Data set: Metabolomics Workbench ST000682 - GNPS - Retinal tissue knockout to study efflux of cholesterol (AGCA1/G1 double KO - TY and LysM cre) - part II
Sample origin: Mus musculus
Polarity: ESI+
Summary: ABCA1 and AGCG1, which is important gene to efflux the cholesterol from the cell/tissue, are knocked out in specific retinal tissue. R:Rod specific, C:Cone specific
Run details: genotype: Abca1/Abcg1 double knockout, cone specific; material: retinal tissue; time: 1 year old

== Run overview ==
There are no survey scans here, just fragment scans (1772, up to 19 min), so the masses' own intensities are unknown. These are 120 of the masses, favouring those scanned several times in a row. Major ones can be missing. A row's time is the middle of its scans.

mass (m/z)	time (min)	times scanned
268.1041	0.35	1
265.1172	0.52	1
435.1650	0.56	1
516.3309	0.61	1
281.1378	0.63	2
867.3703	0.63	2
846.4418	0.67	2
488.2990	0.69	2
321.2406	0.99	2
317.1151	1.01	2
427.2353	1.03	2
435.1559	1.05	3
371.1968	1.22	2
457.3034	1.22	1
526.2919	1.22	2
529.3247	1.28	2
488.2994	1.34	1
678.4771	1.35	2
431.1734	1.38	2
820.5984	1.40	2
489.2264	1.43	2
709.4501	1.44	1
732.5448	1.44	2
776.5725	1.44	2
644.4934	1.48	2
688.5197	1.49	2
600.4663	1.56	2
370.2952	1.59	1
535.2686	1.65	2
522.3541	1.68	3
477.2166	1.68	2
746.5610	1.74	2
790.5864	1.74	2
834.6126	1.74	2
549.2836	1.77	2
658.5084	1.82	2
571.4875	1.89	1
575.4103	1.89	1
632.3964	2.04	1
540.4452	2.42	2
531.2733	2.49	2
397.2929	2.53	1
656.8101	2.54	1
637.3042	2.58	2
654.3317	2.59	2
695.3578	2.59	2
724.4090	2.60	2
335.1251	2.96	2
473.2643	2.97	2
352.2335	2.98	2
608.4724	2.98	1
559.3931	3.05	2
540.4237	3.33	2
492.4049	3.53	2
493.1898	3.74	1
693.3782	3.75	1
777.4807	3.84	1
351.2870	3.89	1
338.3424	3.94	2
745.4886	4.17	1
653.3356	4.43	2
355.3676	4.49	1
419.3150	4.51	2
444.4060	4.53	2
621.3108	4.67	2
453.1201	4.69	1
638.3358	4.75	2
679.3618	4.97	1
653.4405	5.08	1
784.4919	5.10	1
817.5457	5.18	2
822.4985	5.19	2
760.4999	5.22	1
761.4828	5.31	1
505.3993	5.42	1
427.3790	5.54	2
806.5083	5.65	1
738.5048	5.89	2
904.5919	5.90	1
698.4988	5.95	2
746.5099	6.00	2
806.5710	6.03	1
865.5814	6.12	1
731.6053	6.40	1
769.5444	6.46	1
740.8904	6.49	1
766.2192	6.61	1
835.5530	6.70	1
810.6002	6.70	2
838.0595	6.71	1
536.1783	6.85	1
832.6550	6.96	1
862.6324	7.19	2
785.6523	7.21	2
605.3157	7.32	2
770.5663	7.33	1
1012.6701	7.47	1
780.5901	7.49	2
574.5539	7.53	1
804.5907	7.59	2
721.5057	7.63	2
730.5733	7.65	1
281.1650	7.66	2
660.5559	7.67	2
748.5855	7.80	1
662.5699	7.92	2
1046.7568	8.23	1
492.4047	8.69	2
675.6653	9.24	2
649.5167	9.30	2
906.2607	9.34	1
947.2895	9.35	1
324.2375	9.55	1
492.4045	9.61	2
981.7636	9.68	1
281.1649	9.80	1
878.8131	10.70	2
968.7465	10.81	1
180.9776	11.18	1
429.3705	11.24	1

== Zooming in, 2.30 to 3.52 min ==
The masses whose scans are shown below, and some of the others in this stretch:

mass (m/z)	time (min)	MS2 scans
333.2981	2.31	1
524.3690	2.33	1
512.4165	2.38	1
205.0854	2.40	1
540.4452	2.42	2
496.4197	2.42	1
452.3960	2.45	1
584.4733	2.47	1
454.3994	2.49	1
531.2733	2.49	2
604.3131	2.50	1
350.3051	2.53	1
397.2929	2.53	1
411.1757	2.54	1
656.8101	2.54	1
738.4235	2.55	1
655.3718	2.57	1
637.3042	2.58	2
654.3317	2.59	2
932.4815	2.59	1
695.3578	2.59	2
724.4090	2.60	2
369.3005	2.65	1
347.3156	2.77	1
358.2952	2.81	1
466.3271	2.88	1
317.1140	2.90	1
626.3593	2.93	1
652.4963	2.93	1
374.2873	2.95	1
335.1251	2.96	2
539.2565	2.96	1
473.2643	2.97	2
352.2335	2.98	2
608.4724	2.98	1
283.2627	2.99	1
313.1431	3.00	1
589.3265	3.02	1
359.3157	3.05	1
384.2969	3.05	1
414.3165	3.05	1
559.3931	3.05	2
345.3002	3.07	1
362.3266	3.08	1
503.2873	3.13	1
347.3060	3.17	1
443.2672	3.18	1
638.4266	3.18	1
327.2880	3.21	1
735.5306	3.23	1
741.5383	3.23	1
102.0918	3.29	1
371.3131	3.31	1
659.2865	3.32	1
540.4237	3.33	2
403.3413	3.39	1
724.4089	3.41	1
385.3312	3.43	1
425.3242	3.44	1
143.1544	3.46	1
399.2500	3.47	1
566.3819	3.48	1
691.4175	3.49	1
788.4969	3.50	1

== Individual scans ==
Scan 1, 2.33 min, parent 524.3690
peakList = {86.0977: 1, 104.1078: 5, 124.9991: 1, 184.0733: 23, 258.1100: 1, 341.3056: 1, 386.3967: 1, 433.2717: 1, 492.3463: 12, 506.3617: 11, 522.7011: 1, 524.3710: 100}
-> Lipid: LPC 18:0 (C26H54NO7P, [M+H]+).
Annotated peaks:
  104.1078 = C5H14NO+
  124.9991 = C2H6O4P+
  184.0733 = C5H15NO4P+
  341.3056 = C21H41O3+
  492.3463 = C25H51NO6P+ loss of CH4O
  506.3617 = C26H53NO6P+ loss of H2O
  524.3710 = C26H55NO7P+ (precursor)

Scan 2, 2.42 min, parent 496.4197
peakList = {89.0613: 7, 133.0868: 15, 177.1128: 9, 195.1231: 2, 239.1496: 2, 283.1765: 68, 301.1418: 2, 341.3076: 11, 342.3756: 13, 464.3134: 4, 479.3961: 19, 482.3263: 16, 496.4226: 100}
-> Likely formula C26H54O7 ([M+NH4]+, ion C26H58NO7+). Class: Organooxygen compounds.
Annotated peaks:
  283.1765 = C12H27O7+
  479.3961 = C26H55O7+ loss of NH3
  496.4226 = C26H58NO7+ (precursor)

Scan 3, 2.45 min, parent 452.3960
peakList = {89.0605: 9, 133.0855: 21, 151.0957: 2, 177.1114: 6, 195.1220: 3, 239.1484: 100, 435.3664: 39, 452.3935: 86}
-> Likely formula C24H50O6 ([M+NH4]+, ion C24H54NO6+). Class: Organooxygen compounds.
Possible structures for C24H50O6 [M+NH4]+ (probability):
  CCCCCCCCCCCCCCOCCOCCOCCOCCOCCO: 0.43
  CCCCCCCCCCCCC(C)OCCOCCOCCOCCOCCO (in silico): 0.05
  other: 0.52
Annotated peaks:
  239.1484 = C10H23O6+
  435.3664 = C24H51O6+ loss of NH3
  452.3935 = C24H54NO6+ (precursor)

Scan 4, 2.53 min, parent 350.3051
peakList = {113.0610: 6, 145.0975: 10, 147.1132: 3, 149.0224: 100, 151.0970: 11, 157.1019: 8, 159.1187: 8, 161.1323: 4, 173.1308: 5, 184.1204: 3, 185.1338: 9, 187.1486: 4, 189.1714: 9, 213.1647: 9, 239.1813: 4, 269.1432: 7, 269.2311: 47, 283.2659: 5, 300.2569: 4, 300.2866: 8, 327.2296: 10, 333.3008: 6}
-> Ion formula probably C22H40NO2+. Some main peaks are unassigned, so the spectrum may be mixed.

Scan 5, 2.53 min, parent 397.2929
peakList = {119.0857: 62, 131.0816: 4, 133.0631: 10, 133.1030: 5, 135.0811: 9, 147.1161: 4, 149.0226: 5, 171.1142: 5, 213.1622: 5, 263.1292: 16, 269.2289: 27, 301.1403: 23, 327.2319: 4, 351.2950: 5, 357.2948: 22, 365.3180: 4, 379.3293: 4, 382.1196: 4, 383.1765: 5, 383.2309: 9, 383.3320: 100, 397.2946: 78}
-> Low-mass fragments fit 135.0811 C9H11O+, 119.0857 C9H11+. No formula scored well. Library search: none.

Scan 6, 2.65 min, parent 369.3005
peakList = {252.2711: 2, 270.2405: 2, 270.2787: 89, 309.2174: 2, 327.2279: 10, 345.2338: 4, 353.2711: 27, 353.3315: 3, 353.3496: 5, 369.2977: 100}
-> Tentative formulas, best first: C23H37N4+, score 0.25. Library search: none.

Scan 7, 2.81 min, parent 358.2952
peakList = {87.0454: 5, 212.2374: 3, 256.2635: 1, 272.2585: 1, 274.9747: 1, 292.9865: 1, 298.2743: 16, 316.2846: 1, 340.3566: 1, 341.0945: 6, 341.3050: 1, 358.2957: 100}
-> The ion is C20H40NO4+.
Annotated peaks:
  212.2374 = C14H30N+
  256.2635 = C16H34NO+
  272.2585 = C16H34NO2+ loss of C4H6O2
  298.2743 = C18H36NO2+ loss of C2H4O2
  316.2846 = C18H38NO3+ loss of C2H2O
  358.2957 = C20H40NO4+ (precursor)

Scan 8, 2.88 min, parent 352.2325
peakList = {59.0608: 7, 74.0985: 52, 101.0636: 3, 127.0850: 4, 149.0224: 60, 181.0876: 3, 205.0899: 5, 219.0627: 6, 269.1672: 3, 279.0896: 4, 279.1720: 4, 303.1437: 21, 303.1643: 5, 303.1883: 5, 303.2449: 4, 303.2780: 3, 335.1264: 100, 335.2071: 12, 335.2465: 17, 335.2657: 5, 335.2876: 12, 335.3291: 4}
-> Losses from the precursor: NH3 to 335.2071. Low-mass fragments fit 59.0608 C2H7N2+. No formula scored well. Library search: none.

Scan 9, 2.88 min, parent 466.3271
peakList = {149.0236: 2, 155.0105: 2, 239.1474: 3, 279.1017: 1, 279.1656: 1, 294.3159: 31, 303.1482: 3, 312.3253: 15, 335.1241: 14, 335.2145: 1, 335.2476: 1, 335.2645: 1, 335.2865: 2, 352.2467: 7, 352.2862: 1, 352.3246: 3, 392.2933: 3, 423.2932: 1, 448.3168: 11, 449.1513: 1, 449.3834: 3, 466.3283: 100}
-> Likely formula C23H48NO6P ([M+H]+, ion C23H49NO6P+). Class: Glycerophospholipids.
Annotated peaks:
  149.0236 = C8H5O3+
  155.0105 = C3H8O5P+
  294.3159 = C20H40N+
  312.3253 = C20H42NO+
  352.2862 = C21H38NO3+
  392.2933 = C20H43NO4P+ loss of C3H6O2
  448.3168 = C23H47NO5P+ loss of H2O
  466.3283 = C23H49NO6P+ (precursor)

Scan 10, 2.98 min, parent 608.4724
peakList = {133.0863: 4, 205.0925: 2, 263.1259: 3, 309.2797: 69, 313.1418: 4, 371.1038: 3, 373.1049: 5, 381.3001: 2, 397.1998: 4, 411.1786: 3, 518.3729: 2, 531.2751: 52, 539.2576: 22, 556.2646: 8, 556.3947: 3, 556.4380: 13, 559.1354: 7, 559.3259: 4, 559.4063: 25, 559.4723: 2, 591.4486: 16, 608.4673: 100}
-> Losses from the precursor: NH3 to 591.4486. Low-mass fragments fit 133.0863 C6H13O3+. No formula scored well. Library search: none.

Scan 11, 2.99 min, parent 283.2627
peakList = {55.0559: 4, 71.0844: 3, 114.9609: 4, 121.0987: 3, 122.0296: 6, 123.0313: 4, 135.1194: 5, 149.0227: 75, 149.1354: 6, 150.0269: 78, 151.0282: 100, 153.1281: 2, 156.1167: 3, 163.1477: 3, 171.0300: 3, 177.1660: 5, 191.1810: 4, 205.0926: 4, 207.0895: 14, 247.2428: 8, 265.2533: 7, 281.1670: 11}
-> The ion is C18H35O2+. This scan alone may not settle the call. Some main peaks are unassigned, so the spectrum may be mixed.

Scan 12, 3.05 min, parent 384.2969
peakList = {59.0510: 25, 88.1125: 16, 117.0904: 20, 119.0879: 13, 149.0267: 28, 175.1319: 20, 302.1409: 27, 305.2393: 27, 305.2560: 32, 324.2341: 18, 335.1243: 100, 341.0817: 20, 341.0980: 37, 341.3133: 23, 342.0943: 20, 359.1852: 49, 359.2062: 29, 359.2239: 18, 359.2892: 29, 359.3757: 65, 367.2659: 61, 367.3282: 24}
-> Low-mass fragments fit 88.1125 C5H14N+. No formula scored well. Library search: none.

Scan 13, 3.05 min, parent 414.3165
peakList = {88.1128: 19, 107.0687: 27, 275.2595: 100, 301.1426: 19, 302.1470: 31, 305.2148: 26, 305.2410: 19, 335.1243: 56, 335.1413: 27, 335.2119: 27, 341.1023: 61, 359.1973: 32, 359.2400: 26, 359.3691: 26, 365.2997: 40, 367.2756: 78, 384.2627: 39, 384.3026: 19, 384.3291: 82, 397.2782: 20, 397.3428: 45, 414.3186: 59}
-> Low-mass fragments fit 88.1128 C5H14N+. No formula scored well. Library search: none.

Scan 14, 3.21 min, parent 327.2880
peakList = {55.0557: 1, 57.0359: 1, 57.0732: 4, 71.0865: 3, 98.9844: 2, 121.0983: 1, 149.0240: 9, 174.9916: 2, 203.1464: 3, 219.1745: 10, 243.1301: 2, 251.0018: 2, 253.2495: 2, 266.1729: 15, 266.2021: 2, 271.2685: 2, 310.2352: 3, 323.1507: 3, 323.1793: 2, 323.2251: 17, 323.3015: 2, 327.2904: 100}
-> Low-mass fragments fit 71.0865 C5H11+. No formula scored well. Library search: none.

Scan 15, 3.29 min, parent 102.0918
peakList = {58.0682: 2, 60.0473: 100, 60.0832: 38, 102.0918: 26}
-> Ion formula probably C5H12NO+. Some main peaks are unassigned, so the spectrum may be mixed.

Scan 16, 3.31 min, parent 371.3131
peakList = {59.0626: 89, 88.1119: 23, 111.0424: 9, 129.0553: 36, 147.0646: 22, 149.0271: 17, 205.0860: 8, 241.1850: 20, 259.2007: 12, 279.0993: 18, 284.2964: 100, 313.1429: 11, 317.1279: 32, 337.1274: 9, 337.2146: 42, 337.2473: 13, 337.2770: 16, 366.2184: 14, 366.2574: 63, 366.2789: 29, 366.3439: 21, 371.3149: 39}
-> Ion formula probably C22H43O4+. This scan alone may not settle the call. Some main peaks are unassigned, so the spectrum may be mixed.

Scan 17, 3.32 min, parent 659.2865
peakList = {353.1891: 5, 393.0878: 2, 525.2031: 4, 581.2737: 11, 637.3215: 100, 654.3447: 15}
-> Ion formula probably C33H50NaO8P2+. Some main peaks are unassigned, so the spectrum may be mixed.

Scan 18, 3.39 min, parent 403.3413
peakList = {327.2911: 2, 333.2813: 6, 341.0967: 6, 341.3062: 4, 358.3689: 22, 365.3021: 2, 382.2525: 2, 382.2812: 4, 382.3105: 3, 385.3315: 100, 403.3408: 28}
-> Ion formula probably C23H47O5+.
Possible structures for C23H46O5 [M+H]+ (probability):
  [2-hydroxy-3-(2-hydroxyethoxy)propyl] octadecanoate, CCCCCCCCCCCCCCCCCC(=O)OCC(O)COCCO: 0.33
  [1-hydroxy-3-(2-hydroxyethoxy)propan-2-yl] octadecanoate, CCCCCCCCCCCCCCCCCC(=O)OC(CO)COCCO: 0.07
  [(3S,4R)-2,3,4-trihydroxypentyl] octadecanoate, CCCCCCCCCCCCCCCCCC(=O)OCC(O)C(O)C(C)O: 0.06
  CC(CCC(C(=O)OCC(CO)(CO)CO)C(C)CC(C)(C)C)CC(C)(C)C: 0.05
  other: 0.49
Annotated peaks:
  385.3315 = C23H45O4+ loss of H2O
  403.3408 = C23H47O5+ (precursor)

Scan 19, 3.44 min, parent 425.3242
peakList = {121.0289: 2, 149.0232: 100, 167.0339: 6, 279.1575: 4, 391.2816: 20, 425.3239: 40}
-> Ion formula probably C23H46NaO5+. This ion alone may not settle the call.

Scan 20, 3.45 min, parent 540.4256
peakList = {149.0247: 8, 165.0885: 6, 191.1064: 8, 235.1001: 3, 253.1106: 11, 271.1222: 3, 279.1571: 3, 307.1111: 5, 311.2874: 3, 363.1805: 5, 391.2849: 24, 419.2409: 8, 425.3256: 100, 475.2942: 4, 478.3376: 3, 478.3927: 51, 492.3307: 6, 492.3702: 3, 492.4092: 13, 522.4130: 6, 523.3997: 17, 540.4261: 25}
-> The ion is C31H58NO6+.
Annotated peaks:
  191.1064 = C12H15O2+
  425.3256 = C25H45O5+
  522.4130 = C31H56NO5+ loss of H2O
  523.3997 = C31H55O6+ loss of NH3
  540.4261 = C31H58NO6+ (precursor)

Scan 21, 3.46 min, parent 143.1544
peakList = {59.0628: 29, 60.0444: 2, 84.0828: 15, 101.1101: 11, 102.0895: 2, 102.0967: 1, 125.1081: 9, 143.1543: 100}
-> Ion formula probably C8H19N2+. This spectrum alone may not be enough to confirm it.

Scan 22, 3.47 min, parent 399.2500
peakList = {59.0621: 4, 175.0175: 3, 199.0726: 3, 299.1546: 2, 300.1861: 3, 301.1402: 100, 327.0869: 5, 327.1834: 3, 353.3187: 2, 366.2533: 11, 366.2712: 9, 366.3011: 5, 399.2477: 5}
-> Tentative formulas, best first: C18H40O7P+, score 0.39. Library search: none.

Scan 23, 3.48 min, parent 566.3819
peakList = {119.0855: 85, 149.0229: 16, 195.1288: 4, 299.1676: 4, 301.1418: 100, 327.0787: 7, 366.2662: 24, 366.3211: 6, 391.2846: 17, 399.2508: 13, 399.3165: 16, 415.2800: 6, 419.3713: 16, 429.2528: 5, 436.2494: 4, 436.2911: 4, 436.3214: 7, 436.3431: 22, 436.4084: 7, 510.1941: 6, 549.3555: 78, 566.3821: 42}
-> Losses from the precursor: NH3 to 549.3555. Low-mass fragments fit 119.0855 C9H11+. No formula scored well. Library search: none.

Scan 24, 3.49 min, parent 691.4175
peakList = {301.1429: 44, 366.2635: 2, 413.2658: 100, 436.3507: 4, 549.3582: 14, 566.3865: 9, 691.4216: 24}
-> Likely formula C40H60O8 ([M+Na]+, ion C40H60NaO8+).
Possible structures for C40H60O8 [M+Na]+ (probability):
  CCC(C)C(=O)c1c(O)c(CC=C(C)C)c(O)c(C(CCCCC(C)C)c2c(O)c(CC=C(C)C)c(O)c(C(O)C(C)CC)c2O)c1O (in silico): 0.14
  other: 0.86
Annotated peaks:
  413.2658 = C24H38NaO4+
  691.4216 = C40H60NaO8+ (precursor)

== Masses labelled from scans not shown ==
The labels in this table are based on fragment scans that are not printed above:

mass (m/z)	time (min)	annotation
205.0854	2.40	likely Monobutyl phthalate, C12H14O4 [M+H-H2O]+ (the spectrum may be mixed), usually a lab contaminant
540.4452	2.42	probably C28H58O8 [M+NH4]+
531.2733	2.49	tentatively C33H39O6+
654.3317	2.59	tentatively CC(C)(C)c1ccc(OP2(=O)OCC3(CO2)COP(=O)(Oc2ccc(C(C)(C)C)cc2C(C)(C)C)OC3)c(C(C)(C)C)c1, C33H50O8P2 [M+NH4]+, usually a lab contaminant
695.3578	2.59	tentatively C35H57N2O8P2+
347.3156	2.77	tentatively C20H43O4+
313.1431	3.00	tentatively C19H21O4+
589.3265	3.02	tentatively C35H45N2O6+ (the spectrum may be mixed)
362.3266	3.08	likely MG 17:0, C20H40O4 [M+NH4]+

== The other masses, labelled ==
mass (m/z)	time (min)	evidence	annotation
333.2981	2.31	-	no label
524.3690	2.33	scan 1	LPC 18:0, C26H54NO7P [M+H]+
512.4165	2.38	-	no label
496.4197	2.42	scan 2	probably C26H54O7 [M+NH4]+
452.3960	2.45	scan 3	probably C24H50O6 [M+NH4]+
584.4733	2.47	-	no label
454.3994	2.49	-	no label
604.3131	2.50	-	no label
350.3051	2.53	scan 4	tentatively C22H40NO2+ (the spectrum may be mixed)
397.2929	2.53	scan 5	no label
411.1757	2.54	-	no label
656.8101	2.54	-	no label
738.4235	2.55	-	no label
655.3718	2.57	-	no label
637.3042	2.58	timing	probably [M+H]+ of the molecule that gives 654.3317 (C33H50O8P2), usually a lab contaminant
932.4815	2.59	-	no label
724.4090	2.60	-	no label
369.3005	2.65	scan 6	no label
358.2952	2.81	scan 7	C20H40NO4+
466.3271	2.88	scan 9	probably C23H48NO6P [M+H]+
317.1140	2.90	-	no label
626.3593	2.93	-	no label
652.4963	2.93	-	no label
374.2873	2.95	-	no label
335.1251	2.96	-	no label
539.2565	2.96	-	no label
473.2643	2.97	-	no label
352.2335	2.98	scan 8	no label
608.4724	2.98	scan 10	no label
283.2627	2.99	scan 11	probably C18H35O2+ (the spectrum may be mixed)
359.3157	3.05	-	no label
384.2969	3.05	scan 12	no label
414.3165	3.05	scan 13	no label
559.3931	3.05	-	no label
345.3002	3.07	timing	probably [M+H]+ of the molecule that gives 362.3266 (likely MG 17:0)
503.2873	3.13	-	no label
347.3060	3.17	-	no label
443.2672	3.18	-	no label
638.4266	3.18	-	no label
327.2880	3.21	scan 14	no label
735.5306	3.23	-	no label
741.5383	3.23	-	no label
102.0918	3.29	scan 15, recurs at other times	tentatively C5H12NO+ (the spectrum may be mixed) (perhaps background, or a peak's tail)
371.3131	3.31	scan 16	tentatively C22H43O4+ (the spectrum may be mixed)
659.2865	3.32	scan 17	tentatively C33H50NaO8P2+ (the spectrum may be mixed)
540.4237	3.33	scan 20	C31H58NO6+
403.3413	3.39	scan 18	tentatively C23H47O5+
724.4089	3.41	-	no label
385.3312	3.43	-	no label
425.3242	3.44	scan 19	tentatively C23H46NaO5+
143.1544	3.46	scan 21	tentatively C8H19N2+
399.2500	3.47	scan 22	no label
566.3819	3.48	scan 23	no label
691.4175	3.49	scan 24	probably C40H60O8 [M+Na]+
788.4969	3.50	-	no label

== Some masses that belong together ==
- At 2.59 min, 2 masses probably come from one molecule, tentatively CC(C)(C)c1ccc(OP2(=O)OCC3(CO2)COP(=O)(Oc2ccc(C(C)(C)C)cc2C(C)(C)C)OC3)c(C(C)(C)C)c1 (C33H50O8P2), usually a lab contaminant: 654.3317 [M+NH4]+ and 637.3042 [M+H]+.
- At 3.08 min, 2 masses probably come from one molecule, likely MG 17:0 (C20H40O4): 362.3266 [M+NH4]+ and 345.3002 [M+H]+.